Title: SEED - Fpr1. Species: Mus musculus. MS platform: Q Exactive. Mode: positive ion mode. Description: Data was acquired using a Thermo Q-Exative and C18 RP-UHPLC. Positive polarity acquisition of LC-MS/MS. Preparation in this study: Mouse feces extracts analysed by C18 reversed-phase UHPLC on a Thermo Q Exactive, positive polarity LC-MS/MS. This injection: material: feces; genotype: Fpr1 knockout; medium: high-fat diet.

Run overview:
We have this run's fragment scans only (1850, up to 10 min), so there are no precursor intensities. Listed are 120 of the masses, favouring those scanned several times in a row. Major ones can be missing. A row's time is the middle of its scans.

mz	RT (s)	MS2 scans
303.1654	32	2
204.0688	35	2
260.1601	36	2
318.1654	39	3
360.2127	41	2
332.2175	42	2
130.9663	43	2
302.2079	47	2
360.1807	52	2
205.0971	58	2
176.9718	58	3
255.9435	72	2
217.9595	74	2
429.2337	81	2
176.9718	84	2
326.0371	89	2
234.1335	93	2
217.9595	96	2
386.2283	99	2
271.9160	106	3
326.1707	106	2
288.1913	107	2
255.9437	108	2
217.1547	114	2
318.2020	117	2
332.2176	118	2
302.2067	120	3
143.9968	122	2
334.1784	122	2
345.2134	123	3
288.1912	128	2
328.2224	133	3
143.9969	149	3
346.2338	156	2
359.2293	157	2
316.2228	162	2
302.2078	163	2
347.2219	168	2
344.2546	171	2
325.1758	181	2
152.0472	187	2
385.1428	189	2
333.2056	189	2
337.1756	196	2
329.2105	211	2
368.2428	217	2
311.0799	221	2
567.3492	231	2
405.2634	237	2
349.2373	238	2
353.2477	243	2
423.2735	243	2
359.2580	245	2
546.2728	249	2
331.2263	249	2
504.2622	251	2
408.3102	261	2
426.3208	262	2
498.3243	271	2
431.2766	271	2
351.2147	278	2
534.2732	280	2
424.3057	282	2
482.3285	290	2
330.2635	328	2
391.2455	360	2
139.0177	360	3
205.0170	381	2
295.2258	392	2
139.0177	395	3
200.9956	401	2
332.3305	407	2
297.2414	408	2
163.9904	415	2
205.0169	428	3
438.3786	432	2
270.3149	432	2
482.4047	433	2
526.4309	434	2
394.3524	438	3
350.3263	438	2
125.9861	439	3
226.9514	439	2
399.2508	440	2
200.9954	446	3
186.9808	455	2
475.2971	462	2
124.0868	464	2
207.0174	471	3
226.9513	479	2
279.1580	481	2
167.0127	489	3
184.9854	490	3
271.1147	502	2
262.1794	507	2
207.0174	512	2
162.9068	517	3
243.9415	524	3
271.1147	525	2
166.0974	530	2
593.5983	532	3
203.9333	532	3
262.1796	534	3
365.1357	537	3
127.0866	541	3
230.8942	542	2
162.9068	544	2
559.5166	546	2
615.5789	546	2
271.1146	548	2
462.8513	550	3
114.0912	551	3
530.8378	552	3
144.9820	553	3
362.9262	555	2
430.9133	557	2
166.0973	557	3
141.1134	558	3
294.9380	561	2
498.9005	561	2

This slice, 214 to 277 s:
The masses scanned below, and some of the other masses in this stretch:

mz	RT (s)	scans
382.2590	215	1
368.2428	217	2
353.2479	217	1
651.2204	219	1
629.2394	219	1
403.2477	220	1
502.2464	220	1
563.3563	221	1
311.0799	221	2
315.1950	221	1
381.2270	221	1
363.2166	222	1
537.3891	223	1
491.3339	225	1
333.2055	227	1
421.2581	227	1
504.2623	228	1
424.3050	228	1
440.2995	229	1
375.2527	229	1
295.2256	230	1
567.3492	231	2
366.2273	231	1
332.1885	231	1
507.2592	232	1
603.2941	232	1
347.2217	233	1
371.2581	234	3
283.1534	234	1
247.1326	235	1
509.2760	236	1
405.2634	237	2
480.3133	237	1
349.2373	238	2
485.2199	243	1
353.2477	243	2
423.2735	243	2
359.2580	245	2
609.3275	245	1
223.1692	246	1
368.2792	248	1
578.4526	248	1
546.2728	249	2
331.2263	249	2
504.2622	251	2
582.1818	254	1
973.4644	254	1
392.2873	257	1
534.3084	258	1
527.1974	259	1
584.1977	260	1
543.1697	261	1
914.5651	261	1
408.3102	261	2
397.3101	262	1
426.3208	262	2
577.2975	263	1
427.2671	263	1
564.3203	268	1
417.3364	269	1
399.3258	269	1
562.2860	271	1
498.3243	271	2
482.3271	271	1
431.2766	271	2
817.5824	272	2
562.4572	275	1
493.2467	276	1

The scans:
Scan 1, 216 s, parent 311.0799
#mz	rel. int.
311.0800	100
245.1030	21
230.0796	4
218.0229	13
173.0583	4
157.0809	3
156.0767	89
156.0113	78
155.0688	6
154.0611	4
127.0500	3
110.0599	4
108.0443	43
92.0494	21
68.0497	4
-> [M+H]+, C12H14N4O4S, COc1cc(NS(=O)(=O)c2ccc(N)cc2)nc(OC)n1, Sulfadimethoxine [level 2] Could also be Sulfadoxine (COc1ncnc(NS(=O)(=O)c2ccc(N)cc2)c1OC).
Peaks: 92.0494 C6H6N+; 108.0443 C6H6NO+; 110.0599 C6H8NO+; 127.0500 C5H7N2O2+; 154.0611 C6H8N3O2+; 156.0113 C6H6NO2S+; 156.0767 C6H10N3O2+; 218.0229 C6H8N3O4S+ (loss of C6H7N); 245.1030 C12H13N4O2+ (loss of H2O2S); 311.0800 C12H15N4O4S+ precursor

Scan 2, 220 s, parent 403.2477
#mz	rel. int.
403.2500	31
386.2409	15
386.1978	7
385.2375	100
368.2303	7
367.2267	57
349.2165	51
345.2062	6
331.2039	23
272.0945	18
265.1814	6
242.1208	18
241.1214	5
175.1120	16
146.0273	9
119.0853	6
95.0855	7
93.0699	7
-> Composition C24H35O5+; not identified further.
Peaks: 93.0699 C7H9+; 95.0855 C7H11+; 119.0853 C9H11+; 175.1120 C12H15O+; 241.1214 C16H17O2+; 331.2039 C24H27O+; 345.2062 C21H29O4+ (loss of C3H6O); 349.2165 C24H29O2+ (loss of 3 H2O); 367.2267 C24H31O3+ (loss of 2 H2O); 385.2375 C24H33O4+ (loss of H2O); 403.2500 C24H35O5+ precursor

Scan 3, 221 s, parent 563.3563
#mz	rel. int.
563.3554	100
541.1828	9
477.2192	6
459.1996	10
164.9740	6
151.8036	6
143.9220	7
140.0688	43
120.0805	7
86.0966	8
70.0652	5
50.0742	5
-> By mass alone: 120.0805 C8H10N+, 86.0966 C5H12N+, 70.0652 C4H8N+. Formula: undetermined. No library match.

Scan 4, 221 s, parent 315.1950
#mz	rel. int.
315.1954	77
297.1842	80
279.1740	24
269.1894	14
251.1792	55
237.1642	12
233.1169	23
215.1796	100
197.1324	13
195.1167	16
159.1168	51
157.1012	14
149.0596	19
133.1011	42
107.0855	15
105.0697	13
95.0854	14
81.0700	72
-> Composition C20H27O3+; not identified further.
Peaks: 81.0700 C6H9+; 95.0854 C7H11+; 105.0697 C8H9+; 107.0855 C8H11+; 133.1011 C10H13+; 149.0596 C9H9O2+; 157.1012 C12H13+; 159.1168 C12H15+; 195.1167 C15H15+; 197.1324 C15H17+; 215.1796 C16H23+; 233.1169 C14H17O3+ (loss of C6H10); 237.1642 C18H21+ (loss of C2H6O3); 251.1792 C19H23+ (loss of CH2O2 + H2O); 269.1894 C19H25O+ (loss of CH2O2); 279.1740 C20H23O+ (loss of 2 H2O); 297.1842 C20H25O2+ (loss of H2O); 315.1954 C20H27O3+ precursor

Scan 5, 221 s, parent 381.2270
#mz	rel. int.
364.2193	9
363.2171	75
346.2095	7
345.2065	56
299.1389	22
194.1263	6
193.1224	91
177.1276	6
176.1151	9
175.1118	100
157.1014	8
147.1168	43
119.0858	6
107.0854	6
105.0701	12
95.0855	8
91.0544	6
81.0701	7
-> Composition C21H33O6+; not identified further.
Peaks: 81.0701 C6H9+; 91.0544 C7H7+; 95.0855 C7H11+; 105.0701 C8H9+; 107.0854 C8H11+; 119.0858 C9H11+; 147.1168 C11H15+; 157.1014 C12H13+; 175.1118 C12H15O+; 177.1276 C12H17O+; 193.1224 C12H17O2+; 345.2065 C21H29O4+ (loss of 2 H2O); 363.2171 C21H31O5+ (loss of H2O)

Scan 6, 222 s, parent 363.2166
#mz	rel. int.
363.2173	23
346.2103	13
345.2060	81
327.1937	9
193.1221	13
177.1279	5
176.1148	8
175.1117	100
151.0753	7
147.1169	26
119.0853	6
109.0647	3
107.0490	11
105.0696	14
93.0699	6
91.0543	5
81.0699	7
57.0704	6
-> Composition C21H31O5+; not identified further.
Peaks: 57.0704 C4H9+; 81.0699 C6H9+; 91.0543 C7H7+; 93.0699 C7H9+; 105.0696 C8H9+; 107.0490 C7H7O+; 119.0853 C9H11+; 147.1169 C11H15+; 151.0753 C9H11O2+; 175.1117 C12H15O+; 177.1279 C12H17O+; 193.1221 C12H17O2+; 327.1937 C21H27O3+ (loss of 2 H2O); 345.2060 C21H29O4+ (loss of H2O); 363.2173 C21H31O5+ precursor

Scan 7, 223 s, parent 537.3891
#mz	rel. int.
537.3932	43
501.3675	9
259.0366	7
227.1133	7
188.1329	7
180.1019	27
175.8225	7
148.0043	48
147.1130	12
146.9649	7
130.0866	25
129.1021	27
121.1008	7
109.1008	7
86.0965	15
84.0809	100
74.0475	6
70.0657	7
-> C30H53N2O6+; most likely C30H52N2O6 as [M+H]+. No structure assigned. Class: Steroids and steroid derivatives.
Possible structures for C30H52N2O6 [M+H]+ (probability): Lys-bMCA, CC(CCC(=O)NC(CCCCN)C(=O)O)C1CCC2C3C(O)C(O)C4CC(O)CCC4(C)C3CCC12C (in silico): 0.07; Lys-CA, CC(CCC(=O)NC(CCCCN)C(=O)O)C1CCC2C3C(O)CC4CC(O)CCC4(C)C3CC(O)C12C: 0.05; not listed: 0.88
Peaks: 70.0657 C4H8N+; 84.0809 C5H10N+; 86.0965 C5H12N+; 109.1008 C8H13+; 121.1008 C9H13+; 129.1021 C6H13N2O+; 130.0866 C6H12NO2+; 147.1130 C6H15N2O2+; 180.1019 C10H14NO2+; 501.3675 C30H49N2O4+ (loss of 2 H2O); 537.3932 C30H53N2O6+ precursor

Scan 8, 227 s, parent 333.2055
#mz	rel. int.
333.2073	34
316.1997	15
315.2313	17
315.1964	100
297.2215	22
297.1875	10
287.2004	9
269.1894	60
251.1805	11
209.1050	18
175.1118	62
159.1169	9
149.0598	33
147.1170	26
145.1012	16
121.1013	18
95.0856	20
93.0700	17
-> Composition C20H29O4+; not identified further.
Peaks: 93.0700 C7H9+; 95.0856 C7H11+; 121.1013 C9H13+; 145.1012 C11H13+; 147.1170 C11H15+; 149.0598 C9H9O2+; 159.1169 C12H15+; 175.1118 C12H15O+; 251.1805 C19H23+; 269.1894 C19H25O+ (loss of CH2O2 + H2O); 287.2004 C19H27O2+ (loss of CH2O2); 315.1964 C20H27O3+ (loss of H2O); 333.2073 C20H29O4+ precursor

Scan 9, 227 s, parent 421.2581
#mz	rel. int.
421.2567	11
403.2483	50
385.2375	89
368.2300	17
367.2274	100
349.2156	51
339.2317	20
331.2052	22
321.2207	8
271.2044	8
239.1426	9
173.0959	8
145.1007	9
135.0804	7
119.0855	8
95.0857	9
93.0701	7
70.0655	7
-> C24H37O6+; most likely C24H36O6 as [M+H]+. No structure assigned. Class: Steroids and steroid derivatives.
Peaks: 93.0701 C7H9+; 95.0857 C7H11+; 119.0855 C9H11+; 135.0804 C9H11O+; 145.1007 C11H13+; 173.0959 C12H13O+; 271.2044 C19H27O+; 321.2207 C23H29O+; 331.2052 C24H27O+; 339.2317 C23H31O2+; 349.2156 C24H29O2+; 367.2274 C24H31O3+ (loss of 3 H2O); 385.2375 C24H33O4+ (loss of 2 H2O); 403.2483 C24H35O5+ (loss of H2O); 421.2567 C24H37O6+ precursor

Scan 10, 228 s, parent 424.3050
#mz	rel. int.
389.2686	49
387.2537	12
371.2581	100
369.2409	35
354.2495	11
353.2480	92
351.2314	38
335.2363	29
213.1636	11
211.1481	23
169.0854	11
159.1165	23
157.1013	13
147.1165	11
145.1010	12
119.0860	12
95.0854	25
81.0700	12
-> C24H42NO5+; most likely C24H38O5 as [M+NH4]+. No structure assigned.
Possible structures for C24H38O5 [M+NH4]+ (probability): 3beta,7alpha,12alpha-Trihydroxychol-5-en-24-oic Acid, CC(CCC(=O)O)C1CCC2C3C(O)C=C4CC(O)CCC4(C)C3CC(O)C12C: 0.21; not listed: 0.79
Peaks: 81.0700 C6H9+; 95.0854 C7H11+; 119.0860 C9H11+; 145.1010 C11H13+; 147.1165 C11H15+; 157.1013 C12H13+; 159.1165 C12H15+; 169.0854 C9H13O3+; 211.1481 C16H19+; 213.1636 C16H21+; 335.2363 C24H31O+; 353.2480 C24H33O2+; 371.2581 C24H35O3+ (loss of 2 H2O + NH3); 389.2686 C24H37O4+ (loss of H2O + NH3)

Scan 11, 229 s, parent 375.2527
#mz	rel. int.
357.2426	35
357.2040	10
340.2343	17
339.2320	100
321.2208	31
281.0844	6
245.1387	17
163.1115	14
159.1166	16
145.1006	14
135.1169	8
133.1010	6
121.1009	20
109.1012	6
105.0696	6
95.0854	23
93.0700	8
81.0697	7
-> Composition C23H35O4+; not identified further.
Possible structures (probability): CC(CC(=O)O)C1CCC2C3C(=O)CC4CC(=O)CCC4(C)C3CCC12C as [M+H]+: 0.13; Calcitroate, C=C1C(=CC=C2CCCC3(C)C2CCC3C(C)CC(=O)O)CC(O)CC1O as [M+H]+: 0.04; CC(CC(=O)O)C1CCC2C3C(O)CC4CC(=O)CCC4(C)C3CC(O)C12C as [M+H-H2O]+: 0.04; not listed: 0.79
Peaks: 81.0697 C6H9+; 93.0700 C7H9+; 95.0854 C7H11+; 105.0696 C8H9+; 109.1012 C8H13+; 121.1009 C9H13+; 133.1010 C10H13+; 135.1169 C10H15+; 145.1006 C11H13+; 159.1166 C12H15+; 163.1115 C11H15O+; 321.2208 C23H29O+ (loss of 3 H2O); 339.2320 C23H31O2+ (loss of 2 H2O); 357.2426 C23H33O3+ (loss of H2O)

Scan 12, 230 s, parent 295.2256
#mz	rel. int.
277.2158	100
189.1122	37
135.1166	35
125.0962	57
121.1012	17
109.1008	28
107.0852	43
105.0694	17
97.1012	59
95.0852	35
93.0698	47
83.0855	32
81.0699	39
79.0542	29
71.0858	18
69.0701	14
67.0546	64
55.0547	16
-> Composition C18H31O3+; not identified further.
Peaks: 55.0547 C4H7+; 67.0546 C5H7+; 69.0701 C5H9+; 71.0858 C5H11+; 79.0542 C6H7+; 81.0699 C6H9+; 83.0855 C6H11+; 93.0698 C7H9+; 95.0852 C7H11+; 97.1012 C7H13+; 105.0694 C8H9+; 107.0852 C8H11+; 109.1008 C8H13+; 121.1012 C9H13+; 125.0962 C8H13O+; 135.1166 C10H15+; 277.2158 C18H29O2+ (loss of H2O)

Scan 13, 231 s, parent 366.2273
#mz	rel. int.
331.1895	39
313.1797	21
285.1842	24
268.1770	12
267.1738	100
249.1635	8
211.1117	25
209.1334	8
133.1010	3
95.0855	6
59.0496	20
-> C20H32NO5+; most likely C20H28O5 as [M+NH4]+. No structure assigned. Class: Prenol lipids.
Peaks: 59.0496 C3H7O+; 95.0855 C7H11+; 249.1635 C19H21+; 267.1738 C19H23O+; 285.1842 C19H25O2+; 313.1797 C20H25O3+ (loss of 2 H2O + NH3); 331.1895 C20H27O4+ (loss of H2O + NH3)

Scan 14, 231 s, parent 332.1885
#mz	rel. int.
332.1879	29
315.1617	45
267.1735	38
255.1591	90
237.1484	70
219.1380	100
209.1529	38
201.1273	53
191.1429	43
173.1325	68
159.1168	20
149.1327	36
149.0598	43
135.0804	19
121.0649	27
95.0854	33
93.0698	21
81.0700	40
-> Composition C16H30NO4S+; not identified further.
Peaks: 81.0700 C6H9+; 93.0698 C7H9+; 95.0854 C7H11+; 121.0649 C8H9O+; 135.0804 C9H11O+; 149.0598 C9H9O2+; 149.1327 C11H17+; 159.1168 C12H15+; 173.1325 C13H17+; 191.1429 C13H19O+; 201.1273 C14H17O+; 209.1529 C13H21O2+; 219.1380 C14H19O2+; 237.1484 C14H21O3+; 255.1591 C14H23O4+ (loss of C2H7NS); 315.1617 C16H27O4S+ (loss of NH3); 332.1879 C16H30NO4S+ precursor

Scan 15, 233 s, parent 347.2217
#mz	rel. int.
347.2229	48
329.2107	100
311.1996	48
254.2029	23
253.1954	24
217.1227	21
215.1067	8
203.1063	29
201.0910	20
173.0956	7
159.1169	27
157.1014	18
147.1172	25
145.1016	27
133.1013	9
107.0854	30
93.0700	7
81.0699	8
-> Composition C21H31O4+; not identified further.
Peaks: 81.0699 C6H9+; 93.0700 C7H9+; 107.0854 C8H11+; 133.1013 C10H13+; 145.1016 C11H13+; 147.1172 C11H15+; 157.1014 C12H13+; 159.1169 C12H15+; 173.0956 C12H13O+; 201.0910 C13H13O2+; 203.1063 C13H15O2+; 215.1067 C14H15O2+; 217.1227 C14H17O2+; 253.1954 C19H25+ (loss of C2H6O4); 254.2029 C19H26+•; 311.1996 C21H27O2+ (loss of 2 H2O); 329.2107 C21H29O3+ (loss of H2O); 347.2229 C21H31O4+ precursor

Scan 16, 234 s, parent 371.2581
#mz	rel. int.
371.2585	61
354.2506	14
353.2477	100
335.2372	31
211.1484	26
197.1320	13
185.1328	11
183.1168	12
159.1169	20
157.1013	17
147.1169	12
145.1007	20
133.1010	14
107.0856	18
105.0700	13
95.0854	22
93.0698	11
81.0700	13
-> Composition C24H35O3+; not identified further. Class: Steroids and steroid derivatives.
Peaks: 81.0700 C6H9+; 93.0698 C7H9+; 95.0854 C7H11+; 105.0700 C8H9+; 107.0856 C8H11+; 133.1010 C10H13+; 145.1007 C11H13+; 147.1169 C11H15+; 157.1013 C12H13+; 159.1169 C12H15+; 183.1168 C14H15+; 185.1328 C14H17+; 197.1320 C15H17+; 211.1484 C16H19+; 335.2372 C24H31O+ (loss of 2 H2O); 353.2477 C24H33O2+ (loss of H2O); 371.2585 C24H35O3+ precursor

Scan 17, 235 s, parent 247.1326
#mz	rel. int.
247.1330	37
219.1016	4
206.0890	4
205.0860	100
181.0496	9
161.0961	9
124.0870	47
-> Composition C15H19O3+; not identified further.
Peaks: 161.0961 C11H13O+ (loss of C4H6O2); 205.0860 C12H13O3+ (loss of C3H6); 247.1330 C15H19O3+ precursor

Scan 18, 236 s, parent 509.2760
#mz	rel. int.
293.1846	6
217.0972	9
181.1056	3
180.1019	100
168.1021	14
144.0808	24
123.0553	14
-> By mass alone: 144.0808 C10H10N+. Tentative formulas, best first: C28H37N4O5+ 0.14. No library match.

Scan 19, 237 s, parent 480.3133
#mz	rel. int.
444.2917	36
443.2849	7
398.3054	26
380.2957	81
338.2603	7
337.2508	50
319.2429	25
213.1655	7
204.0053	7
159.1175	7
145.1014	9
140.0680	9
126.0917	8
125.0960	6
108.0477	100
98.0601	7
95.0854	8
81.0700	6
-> Ion formula probably C27H46NO4S+. Class: Steroids and steroid derivatives.
Possible structures (probability): CC(CCC(=O)NCCS(C)=O)C1CCC2C3C=CC4CC(O)CCC4(C)C3CC(O)C12C as [M+H]+ (in silico): 0.11; CC(CCC(=O)NCCS(C)=O)C1CCC2C3C(O)CC4CC(O)CCC4(C)C3CC(O)C12C as [M+H-H2O]+: 0.05; CC(CCC(=O)NCCS(C)=O)C1CCC2C3C(O)CC4CC(=O)CCC4(C)C3CCC12C as [M+H]+ (in silico): 0.04; not listed: 0.80
Peaks: 81.0700 C6H9+; 95.0854 C7H11+; 98.0601 C5H8NO+; 108.0477 C3H10NOS+; 125.0960 C8H13O+; 126.0917 C7H12NO+; 145.1014 C11H13+; 159.1175 C12H15+; 319.2429 C24H31+; 337.2508 C24H33O+; 380.2957 C26H38NO+; 398.3054 C26H40NO2+; 444.2917 C27H42NO2S+ (loss of 2 H2O)

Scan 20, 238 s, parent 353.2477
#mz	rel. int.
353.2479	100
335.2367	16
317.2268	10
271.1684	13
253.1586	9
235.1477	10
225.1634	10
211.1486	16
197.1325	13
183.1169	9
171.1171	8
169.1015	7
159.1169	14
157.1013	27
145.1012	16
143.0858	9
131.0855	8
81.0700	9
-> Composition C24H33O2+; not identified further. Class: Steroids and steroid derivatives. Possibly formed in the source.
Peaks: 81.0700 C6H9+; 131.0855 C10H11+; 143.0858 C11H11+; 145.1012 C11H13+; 157.1013 C12H13+; 159.1169 C12H15+; 169.1015 C13H13+; 171.1171 C13H15+; 183.1169 C14H15+; 197.1325 C15H17+; 211.1486 C16H19+; 225.1634 C17H21+; 235.1477 C18H19+; 253.1586 C18H21O+; 271.1684 C18H23O2+ (loss of C6H10); 317.2268 C24H29+ (loss of 2 H2O); 335.2367 C24H31O+ (loss of H2O); 353.2479 C24H33O2+ precursor

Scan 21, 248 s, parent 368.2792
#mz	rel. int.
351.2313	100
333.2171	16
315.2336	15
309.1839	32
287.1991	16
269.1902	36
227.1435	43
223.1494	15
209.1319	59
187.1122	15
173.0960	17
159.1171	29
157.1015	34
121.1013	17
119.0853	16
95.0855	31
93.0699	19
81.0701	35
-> Ion formula probably C21H38NO4+.
Possible structures for C21H34O4 [M+NH4]+ (probability): Tetrahydrocorticosterone, CC12CC(O)C3C(CCC4CC(O)CCC43C)C1CCC2C(=O)CO: 0.10; Tetrahydrodeoxycortisol, CC12CCC(O)CC1CCC1C2CCC2(C)C1CCC2(O)C(=O)CO: 0.04; not listed: 0.86
Peaks: 81.0701 C6H9+; 93.0699 C7H9+; 95.0855 C7H11+; 119.0853 C9H11+; 121.1013 C9H13+; 157.1015 C12H13+; 159.1171 C12H15+; 173.0960 C12H13O+; 187.1122 C13H15O+; 269.1902 C19H25O+; 287.1991 C19H27O2+; 315.2336 C21H31O2+ (loss of 2 H2O + NH3)

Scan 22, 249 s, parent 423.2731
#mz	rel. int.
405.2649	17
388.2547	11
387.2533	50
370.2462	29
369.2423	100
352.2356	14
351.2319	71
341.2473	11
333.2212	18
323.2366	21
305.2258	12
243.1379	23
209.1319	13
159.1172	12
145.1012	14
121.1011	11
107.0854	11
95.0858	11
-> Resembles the [M+H]+ spectrum of 3a-7,12-diketo-cholanic-acid (CC(CCC(=O)O)C1CCC2C3C(=O)CC4CC(O)CCC4(C)C3CC(=O)C12C, m/z 405.2636); the precursor differs by +H2O. That gives C24H39O6+. The scaffold is a hypothesis.
Peaks: 95.0858 C7H11+; 107.0854 C8H11+; 121.1011 C9H13+; 145.1012 C11H13+; 159.1172 C12H15+; 209.1319 C16H17+; 305.2258 C23H29+; 323.2366 C23H31O+; 333.2212 C24H29O+; 341.2473 C23H33O2+; 351.2319 C24H31O2+; 369.2423 C24H33O3+ (loss of 3 H2O); 387.2533 C24H35O4+ (loss of 2 H2O); 405.2649 C24H37O5+ (loss of H2O)

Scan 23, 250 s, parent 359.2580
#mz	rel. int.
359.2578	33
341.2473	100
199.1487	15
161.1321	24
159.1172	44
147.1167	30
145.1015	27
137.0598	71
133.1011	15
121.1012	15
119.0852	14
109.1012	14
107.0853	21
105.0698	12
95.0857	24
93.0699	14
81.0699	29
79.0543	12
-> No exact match. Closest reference: Muricholic acid, CC(CCC(=O)O)C1CCC2C3C(O)C(O)C4CC(O)CCC4(C)C3CCC12C ([M+H-2H2O]+ 373.2737), shifted by -14.0157 (-CH2). Ion formula C23H35O3+. The formula is firmer than the structure.
Peaks: 79.0543 C6H7+; 81.0699 C6H9+; 93.0699 C7H9+; 95.0857 C7H11+; 105.0698 C8H9+; 107.0853 C8H11+; 109.1012 C8H13+; 119.0852 C9H11+; 121.1012 C9H13+; 133.1011 C10H13+; 145.1015 C11H13+; 147.1167 C11H15+; 159.1172 C12H15+; 161.1321 C12H17+; 199.1487 C15H19+; 341.2473 C23H33O2+ (loss of H2O); 359.2578 C23H35O3+ precursor

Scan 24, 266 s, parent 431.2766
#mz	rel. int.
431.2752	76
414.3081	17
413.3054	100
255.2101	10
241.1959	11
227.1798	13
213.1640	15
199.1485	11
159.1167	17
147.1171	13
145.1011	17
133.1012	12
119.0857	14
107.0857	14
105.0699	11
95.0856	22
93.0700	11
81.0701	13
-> C24H40NaO5+; most likely C24H40O5 as [M+Na]+. No structure assigned. Class: Steroids and steroid derivatives.
Possible structures for C24H40O5 [M+Na]+ (probability): cholic acid, CC(CCC(=O)O)C1CCC2C3C(O)CC4CC(O)CCC4(C)C3CC(O)C12C: 0.23; CC(C(=O)OCCO)C1CCC2C3C(O)CC4CC(O)CCC4(C)C3CCC12C: 0.05; 3alpha,11beta,12beta-Trihydroxy-5beta-cholan-24-oic Acid, CC(CCC(=O)O)C1CCC2C3CCC4CC(O)CCC4(C)C3C(O)C(O)C12C: 0.04; 6a,12a-Dihydroxylithocholic acid, CC(CCC(=O)O)C1CCC2C3CC(O)C4CC(O)CCC4(C)C3CC(O)C12C: 0.04; 1,3,12-Trihydroxycholan-24-oic acid, CC(CCC(=O)O)C1CCC2C3CCC4CC(O)CC(O)C4(C)C3CC(O)C12C: 0.03; not listed: 0.61
Peaks: 81.0701 C6H9+; 93.0700 C7H9+; 95.0856 C7H11+; 105.0699 C8H9+; 107.0857 C8H11+; 119.0857 C9H11+; 133.1012 C10H13+; 145.1011 C11H13+; 147.1171 C11H15+; 159.1167 C12H15+; 199.1485 C15H19+; 213.1640 C16H21+; 227.1798 C17H23+; 241.1959 C18H25+; 255.2101 C19H27+; 431.2752 C24H40NaO5+ precursor

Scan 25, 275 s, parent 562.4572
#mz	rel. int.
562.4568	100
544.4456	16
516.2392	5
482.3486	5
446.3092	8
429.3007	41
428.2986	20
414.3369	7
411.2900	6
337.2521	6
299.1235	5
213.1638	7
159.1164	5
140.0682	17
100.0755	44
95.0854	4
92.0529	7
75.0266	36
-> C33H60N3O4+; most likely C33H59N3O4 as [M+H]+. No structure assigned.

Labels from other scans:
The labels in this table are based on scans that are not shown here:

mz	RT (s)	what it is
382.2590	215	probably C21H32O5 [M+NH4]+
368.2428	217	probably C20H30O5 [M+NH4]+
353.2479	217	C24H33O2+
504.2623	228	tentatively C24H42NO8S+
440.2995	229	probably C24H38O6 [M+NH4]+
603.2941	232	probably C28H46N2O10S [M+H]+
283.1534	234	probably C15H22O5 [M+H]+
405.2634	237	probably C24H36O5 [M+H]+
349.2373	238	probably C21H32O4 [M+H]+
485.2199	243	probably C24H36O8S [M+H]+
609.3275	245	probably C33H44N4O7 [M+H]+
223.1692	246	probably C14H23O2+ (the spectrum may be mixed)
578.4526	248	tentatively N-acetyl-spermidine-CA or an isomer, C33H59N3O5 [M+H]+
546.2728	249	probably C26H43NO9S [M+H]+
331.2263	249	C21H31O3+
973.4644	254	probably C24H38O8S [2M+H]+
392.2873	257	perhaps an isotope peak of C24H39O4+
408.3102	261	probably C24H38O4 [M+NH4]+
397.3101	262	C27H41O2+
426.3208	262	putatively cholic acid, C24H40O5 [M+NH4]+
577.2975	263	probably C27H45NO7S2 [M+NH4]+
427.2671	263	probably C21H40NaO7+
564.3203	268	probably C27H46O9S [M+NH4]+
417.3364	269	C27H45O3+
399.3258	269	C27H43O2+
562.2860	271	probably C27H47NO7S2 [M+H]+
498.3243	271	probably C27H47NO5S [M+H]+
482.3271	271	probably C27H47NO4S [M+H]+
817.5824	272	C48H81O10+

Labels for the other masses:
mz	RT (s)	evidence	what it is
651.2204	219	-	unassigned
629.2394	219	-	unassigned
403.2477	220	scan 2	C24H35O5+
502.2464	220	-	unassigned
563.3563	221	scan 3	unassigned
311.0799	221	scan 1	putatively Sulfadimethoxine or an isomer, C12H14N4O4S [M+H]+, often an added standard
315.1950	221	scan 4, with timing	probably [M+H-2H2O]+ of the molecule that gives 368.2428 (C20H30O5)
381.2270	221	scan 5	C21H33O6+
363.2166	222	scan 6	C21H31O5+
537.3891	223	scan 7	probably C30H52N2O6 [M+H]+
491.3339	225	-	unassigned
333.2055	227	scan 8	C20H29O4+
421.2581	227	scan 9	probably C24H36O6 [M+H]+
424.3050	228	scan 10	probably C24H38O5 [M+NH4]+
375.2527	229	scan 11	C23H35O4+
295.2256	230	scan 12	C18H31O3+
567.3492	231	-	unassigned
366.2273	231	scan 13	probably C20H28O5 [M+NH4]+
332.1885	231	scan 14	C16H30NO4S+
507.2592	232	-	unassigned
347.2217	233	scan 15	C21H31O4+
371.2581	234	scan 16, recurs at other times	C24H35O3+ (perhaps background, or a peak's tail)
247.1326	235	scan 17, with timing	probably [M+H-2H2O]+ of the molecule that gives 283.1534 (C15H22O5)
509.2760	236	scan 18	unassigned
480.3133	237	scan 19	tentatively C27H46NO4S+
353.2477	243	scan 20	C24H33O2+
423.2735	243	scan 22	C24H39O6+
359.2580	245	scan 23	C23H35O3+
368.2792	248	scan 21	tentatively C21H38NO4+
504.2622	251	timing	probably [M+NH4]+ of the molecule that gives 973.4644 (C24H38O8S)
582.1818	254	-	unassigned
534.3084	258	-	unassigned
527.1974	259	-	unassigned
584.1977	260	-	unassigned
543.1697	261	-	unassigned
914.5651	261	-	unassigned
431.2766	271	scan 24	probably C24H40O5 [M+Na]+
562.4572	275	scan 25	probably C33H59N3O4 [M+H]+
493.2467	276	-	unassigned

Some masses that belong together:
- At 217 s, 2 masses probably come from one molecule, C20H30O5: 368.2428 [M+NH4]+ and 315.1950 [M+H-2H2O]+.
- At 234 s, 2 masses probably come from one molecule, C15H22O5: 283.1534 [M+H]+ and 247.1326 [M+H-2H2O]+.
- At 254 s, 2 masses probably come from one molecule, C24H38O8S: 973.4644 [2M+H]+ and 504.2622 [M+NH4]+.